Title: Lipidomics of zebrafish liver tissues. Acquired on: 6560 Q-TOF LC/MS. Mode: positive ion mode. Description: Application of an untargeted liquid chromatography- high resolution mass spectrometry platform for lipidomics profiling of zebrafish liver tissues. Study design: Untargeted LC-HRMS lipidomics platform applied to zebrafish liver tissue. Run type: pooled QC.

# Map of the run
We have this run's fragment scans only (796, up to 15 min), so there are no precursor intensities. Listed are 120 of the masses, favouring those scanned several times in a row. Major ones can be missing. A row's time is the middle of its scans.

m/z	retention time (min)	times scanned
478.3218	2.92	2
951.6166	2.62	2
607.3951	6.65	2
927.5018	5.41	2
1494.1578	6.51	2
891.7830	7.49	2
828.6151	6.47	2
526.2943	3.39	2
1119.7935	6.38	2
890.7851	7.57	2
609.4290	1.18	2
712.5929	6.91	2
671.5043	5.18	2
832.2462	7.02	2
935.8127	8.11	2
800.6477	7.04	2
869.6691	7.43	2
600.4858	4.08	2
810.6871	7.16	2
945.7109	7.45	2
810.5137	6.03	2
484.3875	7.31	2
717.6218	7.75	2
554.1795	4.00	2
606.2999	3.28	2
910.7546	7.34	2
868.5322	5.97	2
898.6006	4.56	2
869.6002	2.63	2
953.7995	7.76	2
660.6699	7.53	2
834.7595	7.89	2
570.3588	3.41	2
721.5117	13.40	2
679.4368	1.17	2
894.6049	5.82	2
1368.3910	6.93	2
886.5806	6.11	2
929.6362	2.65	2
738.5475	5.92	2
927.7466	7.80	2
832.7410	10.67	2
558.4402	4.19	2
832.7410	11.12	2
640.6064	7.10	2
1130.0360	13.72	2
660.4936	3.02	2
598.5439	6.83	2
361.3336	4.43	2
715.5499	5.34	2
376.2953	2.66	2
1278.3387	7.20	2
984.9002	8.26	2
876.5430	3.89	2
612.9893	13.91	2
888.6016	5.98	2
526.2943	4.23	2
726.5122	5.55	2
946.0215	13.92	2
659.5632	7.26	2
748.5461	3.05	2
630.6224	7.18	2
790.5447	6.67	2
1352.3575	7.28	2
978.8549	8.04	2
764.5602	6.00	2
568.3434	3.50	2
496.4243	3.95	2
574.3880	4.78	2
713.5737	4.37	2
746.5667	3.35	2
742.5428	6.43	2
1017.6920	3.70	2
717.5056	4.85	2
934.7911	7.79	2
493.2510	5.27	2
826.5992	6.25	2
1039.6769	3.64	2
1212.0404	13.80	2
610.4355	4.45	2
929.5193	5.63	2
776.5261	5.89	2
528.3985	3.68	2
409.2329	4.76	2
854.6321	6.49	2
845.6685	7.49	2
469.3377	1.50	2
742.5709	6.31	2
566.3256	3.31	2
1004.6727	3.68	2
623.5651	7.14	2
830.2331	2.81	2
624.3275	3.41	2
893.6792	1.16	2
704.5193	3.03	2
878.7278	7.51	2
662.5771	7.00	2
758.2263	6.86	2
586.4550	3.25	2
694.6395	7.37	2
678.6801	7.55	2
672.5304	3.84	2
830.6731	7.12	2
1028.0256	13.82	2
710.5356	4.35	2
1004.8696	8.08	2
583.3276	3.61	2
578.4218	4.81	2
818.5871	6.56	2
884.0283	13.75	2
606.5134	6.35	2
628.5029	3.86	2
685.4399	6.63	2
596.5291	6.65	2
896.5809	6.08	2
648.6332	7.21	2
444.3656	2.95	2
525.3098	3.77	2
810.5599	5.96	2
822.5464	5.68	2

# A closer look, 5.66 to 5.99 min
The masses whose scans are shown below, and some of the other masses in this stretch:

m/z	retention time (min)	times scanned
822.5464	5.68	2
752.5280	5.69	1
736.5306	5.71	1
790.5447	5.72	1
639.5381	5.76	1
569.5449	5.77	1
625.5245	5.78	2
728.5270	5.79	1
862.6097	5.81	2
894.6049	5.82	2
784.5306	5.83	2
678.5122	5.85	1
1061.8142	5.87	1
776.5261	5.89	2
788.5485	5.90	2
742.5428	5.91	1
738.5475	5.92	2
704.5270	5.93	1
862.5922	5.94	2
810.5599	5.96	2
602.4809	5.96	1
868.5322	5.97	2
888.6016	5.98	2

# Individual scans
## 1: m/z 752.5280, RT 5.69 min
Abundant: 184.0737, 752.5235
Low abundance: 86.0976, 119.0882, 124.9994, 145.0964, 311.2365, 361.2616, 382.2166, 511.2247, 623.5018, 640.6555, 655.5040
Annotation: phosphatidylcholine; PC 34:5; C42H74NO8P; [M+H]+.
Peaks:
  m/z 752.5235 C42H75NO8P+ (precursor)
  m/z 184.0737 C5H15NO4P+

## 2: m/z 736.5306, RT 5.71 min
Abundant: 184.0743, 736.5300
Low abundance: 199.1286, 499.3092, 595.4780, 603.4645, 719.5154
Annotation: [M+H]+ of PC O-34:6, C42H74NO7P (rule-based lipid annotation). Sum composition; the individual chains are not resolved.

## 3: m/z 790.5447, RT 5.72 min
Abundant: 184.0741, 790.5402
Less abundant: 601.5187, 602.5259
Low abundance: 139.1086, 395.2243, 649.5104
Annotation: Ion formula probably C45H77NO8P+. Likely class: Glycerophospholipids.
Peaks:
  m/z 790.5402 C45H77NO8P+ (precursor)
  m/z 601.5187 C39H69O4+
  m/z 184.0741 C5H15NO4P+

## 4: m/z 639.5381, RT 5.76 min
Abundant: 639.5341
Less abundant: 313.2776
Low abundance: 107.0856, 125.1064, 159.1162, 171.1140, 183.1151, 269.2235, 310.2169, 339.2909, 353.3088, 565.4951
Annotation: Fragments with one fitting formula: 159.1162 C12H15+, 107.0856 C8H11+. No confident formula. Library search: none.

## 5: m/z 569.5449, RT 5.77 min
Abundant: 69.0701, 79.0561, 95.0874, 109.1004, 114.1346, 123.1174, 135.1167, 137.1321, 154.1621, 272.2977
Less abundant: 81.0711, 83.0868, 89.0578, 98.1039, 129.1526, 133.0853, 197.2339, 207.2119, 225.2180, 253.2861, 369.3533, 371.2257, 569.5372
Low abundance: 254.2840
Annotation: Fragments with one fitting formula: 137.1321 C10H17+, 135.1167 C10H15+, 123.1174 C9H15+, 109.1004 C8H13+, 69.0701 C5H9+. No confident formula. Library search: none.

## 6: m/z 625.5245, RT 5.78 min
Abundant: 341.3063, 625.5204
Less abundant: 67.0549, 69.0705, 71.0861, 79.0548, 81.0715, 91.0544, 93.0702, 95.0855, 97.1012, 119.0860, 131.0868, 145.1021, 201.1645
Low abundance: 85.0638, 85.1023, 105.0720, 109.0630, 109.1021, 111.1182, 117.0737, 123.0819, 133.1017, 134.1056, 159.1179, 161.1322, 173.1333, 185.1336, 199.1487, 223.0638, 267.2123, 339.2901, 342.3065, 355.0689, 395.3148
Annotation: Ion formula probably C41H69O4+.
Peaks:
  m/z 625.5204 C41H69O4+ (precursor)
  m/z 395.3148 C24H43O4+
  m/z 341.3063 C21H41O3+
  m/z 339.2901 C21H39O3+
  m/z 201.1645 C15H21+
  m/z 199.1487 C15H19+
  m/z 173.1333 C13H17+
  m/z 161.1322 C12H17+
  m/z 145.1021 C11H13+
  m/z 133.1017 C10H13+
  m/z 119.0860 C9H11+
  m/z 109.1021 C8H13+
  m/z 97.1012 C7H13+
  m/z 95.0855 C7H11+
  m/z 93.0702 C7H9+
  m/z 91.0544 C7H7+
  m/z 85.0638 C5H9O+
  m/z 79.0548 C6H7+
  m/z 71.0861 C5H11+
  m/z 69.0705 C5H9+
  m/z 67.0549 C5H7+

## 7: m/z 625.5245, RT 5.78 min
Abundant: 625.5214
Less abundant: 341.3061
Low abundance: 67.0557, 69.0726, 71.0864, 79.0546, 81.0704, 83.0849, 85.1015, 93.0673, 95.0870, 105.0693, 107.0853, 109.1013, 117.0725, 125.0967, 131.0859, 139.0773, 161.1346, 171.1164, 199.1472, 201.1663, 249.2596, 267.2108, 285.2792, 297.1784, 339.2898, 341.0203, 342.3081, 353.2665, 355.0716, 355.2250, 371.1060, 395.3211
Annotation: Ion formula probably C41H69O4+. This scan alone may not settle the call.
Peaks:
  m/z 625.5214 C41H69O4+ (precursor)
  m/z 355.2250 C23H31O3+
  m/z 341.3061 C21H41O3+
  m/z 339.2898 C21H39O3+
  m/z 267.2108 C20H27+
  m/z 125.0967 C8H13O+
  m/z 105.0693 C8H9+
  m/z 85.1015 C6H13+
  m/z 83.0849 C6H11+
  m/z 81.0704 C6H9+
  m/z 79.0546 C6H7+
  m/z 71.0864 C5H11+

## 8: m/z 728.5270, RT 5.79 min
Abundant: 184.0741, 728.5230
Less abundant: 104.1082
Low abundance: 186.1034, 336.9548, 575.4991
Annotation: [M+H]+ of PC 32:3, C40H74NO8P (rule-based lipid annotation). Sum composition; the individual chains are not resolved.
Peaks:
  m/z 728.5230 C40H75NO8P+ (precursor)
  m/z 184.0741 C5H15NO4P+

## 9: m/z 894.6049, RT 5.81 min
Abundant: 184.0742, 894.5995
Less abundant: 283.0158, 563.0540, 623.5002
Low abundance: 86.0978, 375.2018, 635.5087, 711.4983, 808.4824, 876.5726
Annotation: The ion is best explained as C53H85NO8P+.
Peaks:
  m/z 894.5995 C53H85NO8P+ (precursor)
  m/z 283.0158 C15H8O4P+
  m/z 184.0742 C5H15NO4P+

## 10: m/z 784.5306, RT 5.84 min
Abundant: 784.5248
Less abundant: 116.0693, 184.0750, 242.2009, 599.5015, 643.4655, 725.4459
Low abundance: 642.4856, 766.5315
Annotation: Ion formula probably C44H76NNaO7P+. This scan alone may not settle the call.
Peaks:
  m/z 784.5248 C44H76NNaO7P+ (precursor)
  m/z 725.4459 C41H67NaO7P+ (C3H9N lost)
  m/z 184.0750 C12H10NO+

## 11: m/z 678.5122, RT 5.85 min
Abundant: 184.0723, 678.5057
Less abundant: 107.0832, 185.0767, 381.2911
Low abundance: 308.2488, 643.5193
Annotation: phosphatidylcholine; PC 28:0; C36H72NO8P; [M+H]+.
Peaks:
  m/z 678.5057 C36H73NO8P+ (precursor)
  m/z 184.0723 C5H15NO4P+

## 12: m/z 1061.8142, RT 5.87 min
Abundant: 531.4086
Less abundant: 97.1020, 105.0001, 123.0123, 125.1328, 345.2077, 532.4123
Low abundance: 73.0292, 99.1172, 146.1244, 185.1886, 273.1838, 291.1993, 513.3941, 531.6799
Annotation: Ion formula probably C60H117O10S2+. Some main peaks are unassigned, so the spectrum may be mixed.

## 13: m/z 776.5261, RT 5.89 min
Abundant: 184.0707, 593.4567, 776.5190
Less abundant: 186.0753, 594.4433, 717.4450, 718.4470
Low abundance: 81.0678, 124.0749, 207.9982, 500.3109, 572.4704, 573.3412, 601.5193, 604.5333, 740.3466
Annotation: Ion formula probably C42H76NNaO8P+.
Peaks:
  m/z 776.5190 C42H76NNaO8P+ (precursor)
  m/z 717.4450 C39H67NaO8P+ (C3H9N lost)
  m/z 207.9982 C3H8NNaO6P+
  m/z 124.0749 C7H10NO+

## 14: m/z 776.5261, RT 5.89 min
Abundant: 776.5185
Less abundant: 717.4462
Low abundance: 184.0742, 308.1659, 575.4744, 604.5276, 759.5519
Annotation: Likely the lipid PC 34:4 (C42H76NO8P, [M+Na]+).
Peaks:
  m/z 776.5185 C42H76NNaO8P+ (precursor)
  m/z 717.4462 C39H67NaO8P+ (C3H9N lost)

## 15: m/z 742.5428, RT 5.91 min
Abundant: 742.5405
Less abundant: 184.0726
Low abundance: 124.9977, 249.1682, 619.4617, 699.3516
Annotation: Ion formula probably C41H77NO8P+.
Peaks:
  m/z 742.5405 C41H77NO8P+ (precursor)
  m/z 249.1682 C12H25O5+
  m/z 184.0726 C5H15NO4P+

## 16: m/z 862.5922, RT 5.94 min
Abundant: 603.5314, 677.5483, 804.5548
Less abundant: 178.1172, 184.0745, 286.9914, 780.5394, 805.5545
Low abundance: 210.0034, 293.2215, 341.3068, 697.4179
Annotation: Tentatively the lipid PC 40:9;O (C48H78NO9P, [M+NH4]+). The selected precursor is its M+1 isotope peak.

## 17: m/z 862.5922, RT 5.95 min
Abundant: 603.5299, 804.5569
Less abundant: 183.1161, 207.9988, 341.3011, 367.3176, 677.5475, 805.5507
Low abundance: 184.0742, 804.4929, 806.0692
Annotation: Tentatively the lipid PC 40:9;O (C48H78NO9P, [M+NH4]+). The selected precursor is its M+1 isotope peak.

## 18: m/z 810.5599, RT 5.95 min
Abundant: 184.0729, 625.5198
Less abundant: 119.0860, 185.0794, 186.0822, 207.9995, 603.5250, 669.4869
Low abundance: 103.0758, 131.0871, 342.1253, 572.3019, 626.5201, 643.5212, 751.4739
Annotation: Fragments with one fitting formula: 119.0860 C9H11+, 103.0758 C5H11O2+. No confident formula. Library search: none.

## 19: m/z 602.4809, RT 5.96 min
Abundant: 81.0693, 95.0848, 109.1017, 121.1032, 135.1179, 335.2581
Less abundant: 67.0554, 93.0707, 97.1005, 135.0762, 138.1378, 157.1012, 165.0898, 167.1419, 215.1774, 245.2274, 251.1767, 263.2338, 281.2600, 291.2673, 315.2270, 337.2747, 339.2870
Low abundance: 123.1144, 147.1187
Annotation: Ion formula probably C37H64NO5+.
Peaks:
  m/z 339.2870 C21H39O3+
  m/z 337.2747 C21H37O3+
  m/z 335.2581 C21H35O3+
  m/z 291.2673 C20H35O+
  m/z 245.2274 C18H29+
  m/z 167.1419 C11H19O+
  m/z 165.0898 C10H13O2+
  m/z 157.1012 C12H13+
  m/z 109.1017 C8H13+
  m/z 97.1005 C7H13+
  m/z 95.0848 C7H11+
  m/z 93.0707 C7H9+
  m/z 81.0693 C6H9+

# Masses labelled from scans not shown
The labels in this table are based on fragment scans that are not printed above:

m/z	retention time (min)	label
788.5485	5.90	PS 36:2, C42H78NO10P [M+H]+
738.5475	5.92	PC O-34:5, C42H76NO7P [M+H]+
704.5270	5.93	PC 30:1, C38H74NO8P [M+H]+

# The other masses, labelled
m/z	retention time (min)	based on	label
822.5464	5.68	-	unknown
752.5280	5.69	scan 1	PC 34:5, C42H74NO8P [M+H]+
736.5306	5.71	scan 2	PC O-34:6, C42H74NO7P [M+H]+
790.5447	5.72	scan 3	tentatively C45H77NO8P+
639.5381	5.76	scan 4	unknown
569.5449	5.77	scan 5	unknown
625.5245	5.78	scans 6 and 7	tentatively C41H69O4+
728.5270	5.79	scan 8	PC 32:3, C40H74NO8P [M+H]+
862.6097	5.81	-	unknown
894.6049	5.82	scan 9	C53H85NO8P+
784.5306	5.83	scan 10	tentatively C44H76NNaO7P+
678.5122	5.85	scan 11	PC 28:0, C36H72NO8P [M+H]+
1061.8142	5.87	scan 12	tentatively C60H117O10S2+ (the spectrum may be mixed)
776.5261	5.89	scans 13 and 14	likely PC 34:4, C42H76NO8P [M+Na]+
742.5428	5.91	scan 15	tentatively C41H77NO8P+
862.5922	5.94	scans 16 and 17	perhaps an isotope peak of C48H82N2O9P+
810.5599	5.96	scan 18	unknown
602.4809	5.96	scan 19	tentatively C37H64NO5+
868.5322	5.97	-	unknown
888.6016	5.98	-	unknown